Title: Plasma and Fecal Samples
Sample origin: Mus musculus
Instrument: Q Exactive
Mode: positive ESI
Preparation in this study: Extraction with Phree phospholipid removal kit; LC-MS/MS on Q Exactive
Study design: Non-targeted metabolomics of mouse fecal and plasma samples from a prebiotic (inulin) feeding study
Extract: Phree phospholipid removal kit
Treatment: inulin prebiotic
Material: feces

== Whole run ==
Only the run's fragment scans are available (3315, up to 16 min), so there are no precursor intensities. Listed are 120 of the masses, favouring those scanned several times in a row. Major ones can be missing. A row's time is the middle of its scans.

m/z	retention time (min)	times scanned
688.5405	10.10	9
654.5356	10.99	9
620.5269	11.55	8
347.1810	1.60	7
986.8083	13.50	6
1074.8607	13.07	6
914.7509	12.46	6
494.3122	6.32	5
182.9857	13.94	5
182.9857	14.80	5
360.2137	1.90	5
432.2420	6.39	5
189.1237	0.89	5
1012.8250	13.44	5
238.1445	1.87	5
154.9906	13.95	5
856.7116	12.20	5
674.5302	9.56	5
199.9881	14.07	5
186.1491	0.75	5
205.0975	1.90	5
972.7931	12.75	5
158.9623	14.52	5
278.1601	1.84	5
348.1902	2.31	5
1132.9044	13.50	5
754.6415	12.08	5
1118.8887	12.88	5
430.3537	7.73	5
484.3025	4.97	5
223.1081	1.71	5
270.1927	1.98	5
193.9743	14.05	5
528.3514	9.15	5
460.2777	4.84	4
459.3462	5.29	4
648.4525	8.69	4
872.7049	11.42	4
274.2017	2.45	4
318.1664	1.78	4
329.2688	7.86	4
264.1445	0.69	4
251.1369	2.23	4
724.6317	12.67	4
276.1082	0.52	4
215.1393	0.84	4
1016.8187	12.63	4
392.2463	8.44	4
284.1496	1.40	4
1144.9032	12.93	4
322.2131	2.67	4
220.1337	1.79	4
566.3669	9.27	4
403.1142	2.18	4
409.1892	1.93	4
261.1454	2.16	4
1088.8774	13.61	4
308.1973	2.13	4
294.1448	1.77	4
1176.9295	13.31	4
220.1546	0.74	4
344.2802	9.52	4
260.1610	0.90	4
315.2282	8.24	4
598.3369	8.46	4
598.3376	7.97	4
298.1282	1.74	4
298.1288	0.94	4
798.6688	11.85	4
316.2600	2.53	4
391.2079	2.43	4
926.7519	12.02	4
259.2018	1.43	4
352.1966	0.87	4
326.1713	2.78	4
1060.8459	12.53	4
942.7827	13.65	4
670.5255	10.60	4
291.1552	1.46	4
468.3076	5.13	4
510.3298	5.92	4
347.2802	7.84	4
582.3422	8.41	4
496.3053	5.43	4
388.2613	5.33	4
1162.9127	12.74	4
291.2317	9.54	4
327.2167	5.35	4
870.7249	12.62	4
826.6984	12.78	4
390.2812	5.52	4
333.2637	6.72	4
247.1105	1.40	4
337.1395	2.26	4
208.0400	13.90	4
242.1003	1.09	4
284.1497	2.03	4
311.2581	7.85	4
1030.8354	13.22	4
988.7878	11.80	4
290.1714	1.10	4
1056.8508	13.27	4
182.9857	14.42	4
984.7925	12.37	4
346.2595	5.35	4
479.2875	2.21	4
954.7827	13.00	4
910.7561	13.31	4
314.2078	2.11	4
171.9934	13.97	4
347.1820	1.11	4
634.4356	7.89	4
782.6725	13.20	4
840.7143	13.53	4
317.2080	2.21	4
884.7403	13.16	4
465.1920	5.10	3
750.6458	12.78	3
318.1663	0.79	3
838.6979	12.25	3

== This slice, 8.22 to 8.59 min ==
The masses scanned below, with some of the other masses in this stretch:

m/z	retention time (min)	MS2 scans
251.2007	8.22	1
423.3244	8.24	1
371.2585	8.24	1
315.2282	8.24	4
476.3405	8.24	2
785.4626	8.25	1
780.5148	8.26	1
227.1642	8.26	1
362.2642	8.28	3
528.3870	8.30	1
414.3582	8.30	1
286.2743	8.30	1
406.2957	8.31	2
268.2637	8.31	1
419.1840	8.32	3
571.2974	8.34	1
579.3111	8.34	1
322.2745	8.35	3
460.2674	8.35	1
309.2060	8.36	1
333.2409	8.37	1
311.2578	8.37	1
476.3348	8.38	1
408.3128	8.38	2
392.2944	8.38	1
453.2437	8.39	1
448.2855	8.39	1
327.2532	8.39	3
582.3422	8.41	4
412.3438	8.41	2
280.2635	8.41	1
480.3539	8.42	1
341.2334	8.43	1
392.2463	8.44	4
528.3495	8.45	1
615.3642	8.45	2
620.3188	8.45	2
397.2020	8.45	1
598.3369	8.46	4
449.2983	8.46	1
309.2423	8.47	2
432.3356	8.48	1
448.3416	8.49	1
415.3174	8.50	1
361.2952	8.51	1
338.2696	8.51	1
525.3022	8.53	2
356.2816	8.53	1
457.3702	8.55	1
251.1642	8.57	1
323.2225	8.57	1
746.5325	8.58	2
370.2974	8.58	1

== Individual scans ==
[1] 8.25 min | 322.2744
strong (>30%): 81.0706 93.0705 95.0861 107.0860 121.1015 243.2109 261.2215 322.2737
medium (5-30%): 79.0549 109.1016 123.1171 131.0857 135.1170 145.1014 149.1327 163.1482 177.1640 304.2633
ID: Tentatively the lipid NAE 18:3 (C20H35NO2, [M+H]+). Estimated probability 0.58.
Peak formulas, by exact mass: 79.0549: C6H7+; 81.0706: C6H9+; 93.0705: C7H9+; 95.0861: C7H11+; 107.0860: C8H11+; 109.1016: C8H13+; 121.1015: C9H13+; 123.1171: C9H15+ (C11H21NO2 lost); 131.0857: C10H11+; 135.1170: C10H15+ (C10H21NO2 lost); 145.1014: C11H13+; 149.1327: C11H17+ (C9H19NO2 lost); 163.1482: C12H19+ (C8H17NO2 lost); 177.1640: C13H21+ (C7H15NO2 lost); 243.2109: C18H27+; 261.2215: C18H29O+ (C2H7NO lost); 304.2633: C20H34NO+ (H2O lost); 322.2737: C20H36NO2+ (precursor)

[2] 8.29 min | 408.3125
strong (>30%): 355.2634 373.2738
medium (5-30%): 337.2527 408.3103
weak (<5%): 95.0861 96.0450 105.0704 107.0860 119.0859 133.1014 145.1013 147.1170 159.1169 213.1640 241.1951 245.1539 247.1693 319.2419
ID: Tentatively 7alpha-hydroxy-3-oxo-5beta-cholan-24-oate, CC(CCC(=O)O)C1CCC2C3C(O)CC4CC(=O)CCC4(C)C3CCC12C or a related isomer (C24H38O4, [M+NH4]+). Estimated probability 0.68. Class: Steroids and steroid derivatives.
Peak formulas, by exact mass: 213.1640: C16H21+; 337.2527: C24H33O+; 355.2634: C24H35O2+ (2 H2O + NH3 lost); 373.2738: C24H37O3+ (H2O + NH3 lost); 408.3103: C24H42NO4+ (precursor)

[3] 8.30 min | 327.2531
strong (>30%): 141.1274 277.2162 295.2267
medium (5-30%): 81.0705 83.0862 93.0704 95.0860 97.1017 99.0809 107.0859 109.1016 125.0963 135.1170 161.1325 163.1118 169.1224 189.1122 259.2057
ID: Composition C19H35O4+; not identified further. Estimated probability 1.00. Class: Fatty Acyls.
Peak formulas, by exact mass: 81.0705: C6H9+; 83.0862: C6H11+; 93.0704: C7H9+; 95.0860: C7H11+; 97.1017: C7H13+; 99.0809: C6H11O+; 107.0859: C8H11+; 109.1016: C8H13+; 125.0963: C8H13O+; 135.1170: C10H15+ (C9H20O4 lost); 141.1274: C9H17O+ (C10H18O3 lost); 161.1325: C12H17+; 163.1118: C11H15O+; 169.1224: C10H17O2+ (C9H18O2 lost); 189.1122: C9H17O4+ (C10H18 lost); 259.2057: C18H27O+; 277.2162: C18H29O2+; 295.2267: C18H31O3+ (CH4O lost)

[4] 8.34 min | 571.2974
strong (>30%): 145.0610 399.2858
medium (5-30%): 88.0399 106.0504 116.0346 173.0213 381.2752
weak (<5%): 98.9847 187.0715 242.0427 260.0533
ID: Tentative composition C24H48N2O11P+. Estimated probability 0.66. Class: Carboxylic acids and derivatives.
Peak formulas, by exact mass: 88.0399: C3H6NO2+; 98.9847: H4O4P+; 106.0504: C3H8NO3+; 116.0346: C4H6NO3+; 145.0610: C5H9N2O3+; 173.0213: C3H10O6P+; 187.0715: C7H11N2O4+; 381.2752: C21H37N2O4+; 399.2858: C21H39N2O5+ (C3H9O6P lost)

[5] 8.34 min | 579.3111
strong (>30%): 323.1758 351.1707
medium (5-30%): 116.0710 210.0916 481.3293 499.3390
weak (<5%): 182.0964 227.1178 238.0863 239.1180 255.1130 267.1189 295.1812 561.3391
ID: Low-mass fragments fit 116.0710 C5H10NO2+. Ranked ion formulas (unconfirmed): C30H47N2O7S+, score 0.12. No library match.

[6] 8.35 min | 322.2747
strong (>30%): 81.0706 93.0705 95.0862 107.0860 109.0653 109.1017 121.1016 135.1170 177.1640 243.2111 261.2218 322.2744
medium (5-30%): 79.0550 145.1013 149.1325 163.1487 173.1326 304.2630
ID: Tentatively the lipid NAE 18:3 (C20H35NO2, [M+H]+). Estimated probability 0.57.
Peak formulas, by exact mass: 79.0550: C6H7+; 81.0706: C6H9+; 93.0705: C7H9+; 95.0862: C7H11+; 107.0860: C8H11+; 109.0653: C7H9O+; 109.1017: C8H13+; 121.1016: C9H13+; 135.1170: C10H15+ (C10H21NO2 lost); 145.1013: C11H13+; 149.1325: C11H17+ (C9H19NO2 lost); 163.1487: C12H19+ (C8H17NO2 lost); 173.1326: C13H17+; 177.1640: C13H21+ (C7H15NO2 lost); 243.2111: C18H27+; 261.2218: C18H29O+ (C2H7NO lost); 304.2630: C20H34NO+ (H2O lost); 322.2744: C20H36NO2+ (precursor)

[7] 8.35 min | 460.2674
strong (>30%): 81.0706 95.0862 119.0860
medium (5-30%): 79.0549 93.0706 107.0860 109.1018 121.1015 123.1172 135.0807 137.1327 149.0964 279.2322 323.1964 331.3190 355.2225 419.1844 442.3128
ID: Tentative composition C24H39NNaO6+. This ion alone may not settle the call. Estimated probability 0.55.
Peak formulas, by exact mass: 79.0549: C6H7+; 81.0706: C6H9+; 93.0706: C7H9+; 95.0862: C7H11+; 107.0860: C8H11+; 109.1018: C8H13+; 119.0860: C9H11+; 121.1015: C9H13+; 123.1172: C9H15+; 135.0807: C9H11O+; 137.1327: C10H17+; 149.0964: C10H13O+; 279.2322: C18H31O2+ (C6H8NNaO4 lost)

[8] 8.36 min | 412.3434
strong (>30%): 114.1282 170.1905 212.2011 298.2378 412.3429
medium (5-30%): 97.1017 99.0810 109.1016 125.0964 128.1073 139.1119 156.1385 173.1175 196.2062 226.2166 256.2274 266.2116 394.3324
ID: Precursor ion composition C24H46NO4+; no structure assigned.
Peak formulas, by exact mass: 97.1017: C7H13+; 99.0810: C6H11O+; 109.1016: C8H13+; 114.1282: C7H16N+; 125.0964: C8H13O+; 128.1073: C7H14NO+; 139.1119: C9H15O+; 156.1385: C9H18NO+; 170.1905: C11H24N+; 173.1175: C9H17O3+; 196.2062: C13H26N+; 212.2011: C13H26NO+; 226.2166: C14H28NO+ (C10H18O3 lost); 256.2274: C15H30NO2+ (C9H16O2 lost); 266.2116: C16H28NO2+ (C8H18O2 lost); 298.2378: C17H32NO3+ (C7H14O lost); 394.3324: C24H44NO3+ (H2O lost); 412.3429: C24H46NO4+ (precursor)

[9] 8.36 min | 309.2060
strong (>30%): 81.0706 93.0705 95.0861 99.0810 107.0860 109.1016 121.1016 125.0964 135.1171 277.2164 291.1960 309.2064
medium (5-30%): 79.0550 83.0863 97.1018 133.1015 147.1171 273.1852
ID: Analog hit: FA 18:2;O3 | [M+H-2H2O]+ | delta +15.9949 | +O. That gives C18H29O4+. Treat the relationship as a lead only.
Peak formulas, by exact mass: 79.0550: C6H7+; 81.0706: C6H9+; 83.0863: C6H11+; 93.0705: C7H9+; 95.0861: C7H11+; 97.1018: C7H13+; 99.0810: C6H11O+; 107.0860: C8H11+; 109.1016: C8H13+; 121.1016: C9H13+ (C9H16O4 lost); 125.0964: C8H13O+ (C10H16O3 lost); 133.1015: C10H13+ (C8H16O4 lost); 135.1171: C10H15+ (C8H14O4 lost); 147.1171: C11H15+ (C7H14O4 lost); 273.1852: C18H25O2+ (2 H2O lost); 291.1960: C18H27O3+ (H2O lost); 309.2064: C18H29O4+ (precursor)

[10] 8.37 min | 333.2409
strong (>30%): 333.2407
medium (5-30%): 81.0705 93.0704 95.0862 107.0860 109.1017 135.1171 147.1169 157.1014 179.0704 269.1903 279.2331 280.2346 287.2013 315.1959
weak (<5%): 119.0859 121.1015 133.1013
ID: Composition C19H34NaO3+; not identified further. This ion alone may not settle the call. Estimated probability 0.98.
Peak formulas, by exact mass: 81.0705: C6H9+; 93.0704: C7H9+; 95.0862: C7H11+; 107.0860: C8H11+; 109.1017: C8H13+; 119.0859: C9H11+; 121.1015: C9H13+; 133.1013: C10H13+; 135.1171: C10H15+ (C9H19NaO3 lost); 147.1169: C11H15+; 157.1014: C12H13+; 279.2331: C18H31O2+ (CH3NaO lost); 333.2407: C19H34NaO3+ (precursor)

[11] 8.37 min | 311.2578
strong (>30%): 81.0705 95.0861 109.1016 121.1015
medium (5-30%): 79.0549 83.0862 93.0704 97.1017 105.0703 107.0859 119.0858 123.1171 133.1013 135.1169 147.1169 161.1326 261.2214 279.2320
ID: Composition C19H35O3+; not identified further. Estimated probability 1.00.
Peak formulas, by exact mass: 79.0549: C6H7+; 81.0705: C6H9+; 83.0862: C6H11+; 93.0704: C7H9+; 95.0861: C7H11+; 97.1017: C7H13+; 105.0703: C8H9+; 107.0859: C8H11+; 109.1016: C8H13+; 119.0858: C9H11+; 121.1015: C9H13+ (C10H22O3 lost); 123.1171: C9H15+ (C10H20O3 lost); 133.1013: C10H13+; 135.1169: C10H15+ (C9H20O3 lost); 147.1169: C11H15+; 161.1326: C12H17+; 261.2214: C18H29O+; 279.2320: C18H31O2+ (CH4O lost)

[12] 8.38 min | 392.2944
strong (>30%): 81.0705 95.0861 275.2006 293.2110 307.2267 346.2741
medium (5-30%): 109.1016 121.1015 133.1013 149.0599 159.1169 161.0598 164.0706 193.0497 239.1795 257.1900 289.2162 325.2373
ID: Low-mass fragments fit 159.1169 C12H15+, 133.1013 C10H13+, 121.1015 C9H13+, 109.1016 C8H13+, 95.0861 C7H11+, 81.0705 C6H9+. No confident formula. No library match.

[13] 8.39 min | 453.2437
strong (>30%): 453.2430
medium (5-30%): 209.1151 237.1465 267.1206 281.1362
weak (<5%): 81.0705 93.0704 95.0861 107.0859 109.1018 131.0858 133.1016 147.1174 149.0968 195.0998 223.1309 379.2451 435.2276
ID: Low-mass fragments fit 149.0968 C10H13O+, 147.1174 C11H15+, 133.1016 C10H13+, 131.0858 C10H11+, 109.1018 C8H13+, 107.0859 C8H11+, 95.0861 C7H11+, 93.0704 C7H9+, 81.0705 C6H9+. No confident formula. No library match.

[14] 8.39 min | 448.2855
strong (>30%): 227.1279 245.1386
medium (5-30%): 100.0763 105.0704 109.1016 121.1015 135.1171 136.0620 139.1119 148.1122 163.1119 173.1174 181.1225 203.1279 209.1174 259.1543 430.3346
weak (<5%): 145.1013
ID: Low-mass fragments fit 148.1122 C10H14N+, 139.1119 C9H15O+, 136.0620 C5H6N5+, 135.1171 C10H15+, 121.1015 C9H13+, 109.1016 C8H13+, 105.0704 C8H9+, 100.0763 C5H10NO+. Often a marker: 136.0620 (protonated adenine); isomers are possible. No confident formula. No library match.

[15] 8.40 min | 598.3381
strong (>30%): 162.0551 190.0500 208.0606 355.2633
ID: Ranked ion formulas (unconfirmed): C34H48NO8+, score 0.84. If C34H48NO8+: peaks explained: 355.2633 C24H35O2+, 208.0606 C10H10NO4+, 190.0500 C10H8NO3+, 162.0551 C9H8NO2+. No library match. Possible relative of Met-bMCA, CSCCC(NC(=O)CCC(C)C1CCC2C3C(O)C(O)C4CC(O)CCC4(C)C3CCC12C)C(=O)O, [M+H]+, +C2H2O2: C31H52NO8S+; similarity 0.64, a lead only.

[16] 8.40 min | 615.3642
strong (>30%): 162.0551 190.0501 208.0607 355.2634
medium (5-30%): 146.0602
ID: Tentative composition C34H51N2O8+. Estimated probability 0.65. Class: Steroids and steroid derivatives.
Peak formulas, by exact mass: 146.0602: C9H8NO+; 162.0551: C9H8NO2+; 190.0501: C10H8NO3+; 208.0607: C10H10NO4+; 355.2634: C24H35O2+

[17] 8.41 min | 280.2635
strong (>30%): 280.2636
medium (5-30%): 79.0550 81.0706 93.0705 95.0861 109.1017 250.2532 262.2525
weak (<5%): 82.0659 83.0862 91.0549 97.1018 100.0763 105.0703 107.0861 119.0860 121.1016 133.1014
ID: Composition C18H34NO+; not identified further. Estimated probability 0.98.
Peak formulas, by exact mass: 79.0550: C6H7+; 81.0706: C6H9+ (C12H25NO lost); 82.0659: C5H8N+ (C13H26O lost); 83.0862: C6H11+ (C12H23NO lost); 91.0549: C7H7+; 93.0705: C7H9+ (C11H25NO lost); 95.0861: C7H11+ (C11H23NO lost); 97.1018: C7H13+ (C11H21NO lost); 100.0763: C5H10NO+ (C13H24 lost); 105.0703: C8H9+; 107.0861: C8H11+ (C10H23NO lost); 109.1017: C8H13+ (C10H21NO lost); 119.0860: C9H11+; 121.1016: C9H13+ (C9H21NO lost); 133.1014: C10H13+; 250.2532: C17H32N+ (CH2O lost); 262.2525: C18H32N+ (H2O lost); 280.2636: C18H34NO+ (precursor)

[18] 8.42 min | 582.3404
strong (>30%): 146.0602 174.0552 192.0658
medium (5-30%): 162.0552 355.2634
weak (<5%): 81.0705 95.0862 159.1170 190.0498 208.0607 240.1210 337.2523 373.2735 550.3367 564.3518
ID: Likely formula C34H47NO7 ([M+H]+, ion C34H48NO7+). Estimated probability 0.87. Class: Steroids and steroid derivatives. A better scan would help confirm this.
Peak formulas, by exact mass: 146.0602: C9H8NO+; 162.0552: C9H8NO2+; 174.0552: C10H8NO2+; 192.0658: C10H10NO3+; 208.0607: C10H10NO4+; 355.2634: C24H35O2+
Candidates for C34H47NO7 [M+H]+, with the chance of each: 0.13 CC(CCC(=O)O)C1CCC2C3C(O)CC4CC(OC(=O)CC5C(=O)Nc6ccccc65)CCC4(C)C3CC(O)C12C (in silico); 0.87 something else

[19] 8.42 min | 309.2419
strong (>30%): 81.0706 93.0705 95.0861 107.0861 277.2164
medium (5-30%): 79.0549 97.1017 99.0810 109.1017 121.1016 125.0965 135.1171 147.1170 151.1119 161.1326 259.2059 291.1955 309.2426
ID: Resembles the [M+H]+ spectrum of FA 18:3;O (m/z 295.2268); the precursor differs by +CH2. Ion C19H33O3+, neutral C19H32O3. Treat the relationship as a lead only.
Peak formulas, by exact mass: 79.0549: C6H7+; 81.0706: C6H9+; 93.0705: C7H9+; 95.0861: C7H11+; 97.1017: C7H13+; 99.0810: C6H11O+; 107.0861: C8H11+; 109.1017: C8H13+; 121.1016: C9H13+ (C10H20O3 lost); 125.0965: C8H13O+ (C11H20O2 lost); 135.1171: C10H15+ (C9H18O3 lost); 147.1170: C11H15+ (C8H18O3 lost); 151.1119: C10H15O+ (C9H18O2 lost); 161.1326: C12H17+ (C7H16O3 lost); 277.2164: C18H29O2+ (CH4O lost); 309.2426: C19H33O3+ (precursor)

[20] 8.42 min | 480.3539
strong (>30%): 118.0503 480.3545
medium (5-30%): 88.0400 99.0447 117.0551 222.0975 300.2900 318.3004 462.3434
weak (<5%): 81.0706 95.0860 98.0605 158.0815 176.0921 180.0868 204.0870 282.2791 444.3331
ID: Tentative composition C24H50NO8+. Estimated probability 0.50.
Peak formulas, by exact mass: 81.0706: C6H9+; 88.0400: C3H6NO2+; 95.0860: C7H11+; 98.0605: C5H8NO+; 99.0447: C5H7O2+; 117.0551: C5H9O3+; 118.0503: C4H8NO3+; 158.0815: C7H12NO3+; 176.0921: C7H14NO4+; 180.0868: C6H14NO5+; 204.0870: C8H14NO5+; 222.0975: C8H16NO6+; 282.2791: C18H36NO+ (C6H14O7 lost); 300.2900: C18H38NO2+ (C6H12O6 lost); 318.3004: C18H40NO3+ (C6H10O5 lost); 444.3331: C24H46NO6+ (2 H2O lost); 462.3434: C24H48NO7+ (H2O lost); 480.3545: C24H50NO8+ (precursor)

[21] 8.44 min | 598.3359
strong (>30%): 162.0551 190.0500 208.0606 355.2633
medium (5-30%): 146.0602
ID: Ranked ion formulas (unconfirmed): C27H53NO11P+, score 0.62; C34H48NO8+, score 0.10. If C27H53NO11P+: peaks explained: 355.2633 C24H35O2+, 208.0606 C10H10NO4+, 190.0500 C10H8NO3+, 162.0551 C9H8NO2+, 146.0602 C9H8NO+. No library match.

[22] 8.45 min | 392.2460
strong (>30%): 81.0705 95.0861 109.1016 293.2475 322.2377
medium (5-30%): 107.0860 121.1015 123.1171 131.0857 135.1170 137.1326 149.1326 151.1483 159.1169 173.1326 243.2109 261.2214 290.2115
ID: Tentative composition C19H38NO5S+. Estimated probability 0.76.
Peak formulas, by exact mass: 81.0705: C6H9+; 95.0861: C7H11+; 107.0860: C8H11+; 109.1016: C8H13+; 121.1015: C9H13+; 123.1171: C9H15+; 131.0857: C10H11+; 135.1170: C10H15+; 137.1326: C10H17+; 149.1326: C11H17+; 151.1483: C11H19+; 159.1169: C12H15+; 173.1326: C13H17+; 243.2109: C18H27+; 261.2214: C18H29O+; 290.2115: C18H28NO2+; 293.2475: C19H33O2+; 322.2377: C19H32NO3+

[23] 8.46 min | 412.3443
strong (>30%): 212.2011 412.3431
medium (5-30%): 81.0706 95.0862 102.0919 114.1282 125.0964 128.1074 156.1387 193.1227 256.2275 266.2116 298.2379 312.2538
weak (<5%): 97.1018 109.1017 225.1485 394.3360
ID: Low-mass fragments fit 156.1387 C9H18NO+, 128.1074 C7H14NO+, 125.0964 C8H13O+, 114.1282 C7H16N+, 109.1017 C8H13+, 102.0919 C5H12NO+, 97.1018 C7H13+, 95.0862 C7H11+, 81.0706 C6H9+. No confident formula. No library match.

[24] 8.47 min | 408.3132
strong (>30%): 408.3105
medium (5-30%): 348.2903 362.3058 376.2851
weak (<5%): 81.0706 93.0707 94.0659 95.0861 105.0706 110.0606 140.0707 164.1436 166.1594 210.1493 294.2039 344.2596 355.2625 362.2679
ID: Tentative composition C24H42NO4+. A better scan would help confirm this. Estimated probability 0.82.
Peak formulas, by exact mass: 81.0706: C6H9+; 93.0707: C7H9+; 95.0861: C7H11+; 105.0706: C8H9+; 164.1436: C11H18N+; 166.1594: C11H20N+; 210.1493: C12H20NO2+ (C12H22O2 lost); 344.2596: C22H34NO2+; 348.2903: C22H38NO2+ (C2H4O2 lost); 362.3058: C23H40NO2+ (CH2O2 lost); 376.2851: C23H38NO3+ (CH4O lost); 408.3105: C24H42NO4+ (precursor)

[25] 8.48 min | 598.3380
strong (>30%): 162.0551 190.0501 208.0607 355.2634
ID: Ranked ion formulas (unconfirmed): C34H48NO8+, score 0.85. If C34H48NO8+: fragments: 355.2634 C24H35O2+, 208.0607 C10H10NO4+, 190.0501 C10H8NO3+, 162.0551 C9H8NO2+. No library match.

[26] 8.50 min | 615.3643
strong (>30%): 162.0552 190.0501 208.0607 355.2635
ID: Tentative composition C34H51N2O8+. Estimated probability 0.65. Class: Steroids and steroid derivatives.
Peak formulas, by exact mass: 162.0552: C9H8NO2+; 190.0501: C10H8NO3+; 208.0607: C10H10NO4+; 355.2635: C24H35O2+

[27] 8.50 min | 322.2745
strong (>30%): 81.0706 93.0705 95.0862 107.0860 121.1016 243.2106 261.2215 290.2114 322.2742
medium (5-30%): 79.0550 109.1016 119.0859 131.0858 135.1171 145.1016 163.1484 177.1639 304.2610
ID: Tentatively the lipid NAE 18:3 (C20H35NO2, [M+H]+). Estimated probability 0.57.
Peak formulas, by exact mass: 79.0550: C6H7+; 81.0706: C6H9+; 93.0705: C7H9+; 95.0862: C7H11+; 107.0860: C8H11+; 109.1016: C8H13+; 119.0859: C9H11+; 121.1016: C9H13+; 131.0858: C10H11+; 135.1171: C10H15+ (C10H21NO2 lost); 145.1016: C11H13+; 163.1484: C12H19+ (C8H17NO2 lost); 177.1639: C13H21+ (C7H15NO2 lost); 243.2106: C18H27+; 261.2215: C18H29O+ (C2H7NO lost); 322.2742: C20H36NO2+ (precursor)

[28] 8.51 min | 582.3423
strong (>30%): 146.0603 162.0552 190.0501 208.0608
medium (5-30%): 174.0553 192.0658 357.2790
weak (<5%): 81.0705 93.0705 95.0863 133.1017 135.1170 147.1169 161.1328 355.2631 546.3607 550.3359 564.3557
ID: Likely formula C34H47NO7 ([M+H]+, ion C34H48NO7+). Estimated probability 0.80. Class: Steroids and steroid derivatives. A better scan would help confirm this.
Peak formulas, by exact mass: 146.0603: C9H8NO+; 162.0552: C9H8NO2+; 174.0553: C10H8NO2+; 190.0501: C10H8NO3+; 192.0658: C10H10NO3+; 208.0608: C10H10NO4+; 357.2790: C24H37O2+
Candidates for C34H47NO7 [M+H]+, with the chance of each: 0.12 CC(CCC(=O)O)C1CCC2C3C(O)CC4CC(OC(=O)CC5C(=O)Nc6ccccc65)CCC4(C)C3CC(O)C12C (in silico); 0.88 something else

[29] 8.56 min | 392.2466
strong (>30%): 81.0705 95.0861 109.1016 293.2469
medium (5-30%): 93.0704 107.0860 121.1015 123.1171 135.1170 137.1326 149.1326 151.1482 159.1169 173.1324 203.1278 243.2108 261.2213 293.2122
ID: Likely formula C19H34O5S ([M+NH4]+, ion C19H38NO5S+). Estimated probability 0.75.
Peak formulas, by exact mass: 81.0705: C6H9+; 93.0704: C7H9+; 95.0861: C7H11+; 107.0860: C8H11+; 109.1016: C8H13+; 121.1015: C9H13+; 123.1171: C9H15+; 135.1170: C10H15+; 137.1326: C10H17+; 149.1326: C11H17+; 151.1482: C11H19+; 159.1169: C12H15+; 173.1324: C13H17+; 203.1278: C10H19O4+ (C9H19NOS lost); 243.2108: C18H27+; 261.2213: C18H29O+; 293.2122: C18H29O3+

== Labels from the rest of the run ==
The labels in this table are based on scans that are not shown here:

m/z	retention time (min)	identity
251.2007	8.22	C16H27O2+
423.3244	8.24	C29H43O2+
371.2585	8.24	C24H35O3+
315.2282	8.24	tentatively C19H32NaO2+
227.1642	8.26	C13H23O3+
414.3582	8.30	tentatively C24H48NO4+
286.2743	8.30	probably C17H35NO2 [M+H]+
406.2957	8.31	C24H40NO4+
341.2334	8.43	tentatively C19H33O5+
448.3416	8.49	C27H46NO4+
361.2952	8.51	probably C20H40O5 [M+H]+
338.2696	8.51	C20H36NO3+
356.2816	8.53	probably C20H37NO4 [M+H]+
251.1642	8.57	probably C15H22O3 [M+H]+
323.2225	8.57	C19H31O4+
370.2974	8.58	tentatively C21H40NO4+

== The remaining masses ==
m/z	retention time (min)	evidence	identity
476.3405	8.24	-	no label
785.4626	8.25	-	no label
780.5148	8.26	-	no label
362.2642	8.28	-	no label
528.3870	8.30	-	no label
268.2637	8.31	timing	probably [M+H-H2O]+ of the molecule that gives 286.2743 (C17H35NO2)
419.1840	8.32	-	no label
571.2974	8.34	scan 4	tentatively C24H48N2O11P+
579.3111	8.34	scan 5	no label
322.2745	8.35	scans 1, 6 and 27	tentatively NAE 18:3, C20H35NO2 [M+H]+
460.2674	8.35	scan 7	tentatively C24H39NNaO6+
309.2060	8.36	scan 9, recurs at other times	C18H29O4+ (perhaps background, or a peak's tail)
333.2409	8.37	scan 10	probably C19H34NaO3+
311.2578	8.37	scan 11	C19H35O3+
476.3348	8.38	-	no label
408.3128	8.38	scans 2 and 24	tentatively 7alpha-hydroxy-3-oxo-5beta-cholan-24-oate or an isomer, C24H38O4 [M+NH4]+
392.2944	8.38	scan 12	no label
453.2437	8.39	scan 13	no label
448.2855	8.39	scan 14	no label
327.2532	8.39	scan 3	C19H35O4+
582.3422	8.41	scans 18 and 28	probably C34H47NO7 [M+H]+
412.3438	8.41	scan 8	C24H46NO4+
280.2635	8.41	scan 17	C18H34NO+
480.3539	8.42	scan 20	tentatively C24H50NO8+
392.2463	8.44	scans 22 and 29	probably C19H34O5S [M+NH4]+
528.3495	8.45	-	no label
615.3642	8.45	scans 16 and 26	tentatively C34H51N2O8+
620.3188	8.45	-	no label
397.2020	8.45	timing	probably [M+Na]+ of the molecule that gives 392.2463 (C19H34O5S)
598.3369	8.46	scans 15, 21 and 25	no label
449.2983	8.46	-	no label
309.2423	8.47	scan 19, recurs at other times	probably C19H32O3 [M+H]+ (perhaps background, or a peak's tail)
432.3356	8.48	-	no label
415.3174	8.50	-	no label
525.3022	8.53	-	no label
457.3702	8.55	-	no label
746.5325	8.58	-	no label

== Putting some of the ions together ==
- At 8.30 min, 2 masses probably come from one molecule, C17H35NO2: 286.2743 [M+H]+ and 268.2637 [M+H-H2O]+.
- At 8.44 min, 2 masses probably come from one molecule, C19H34O5S: 392.2463 [M+NH4]+ and 397.2020 [M+Na]+.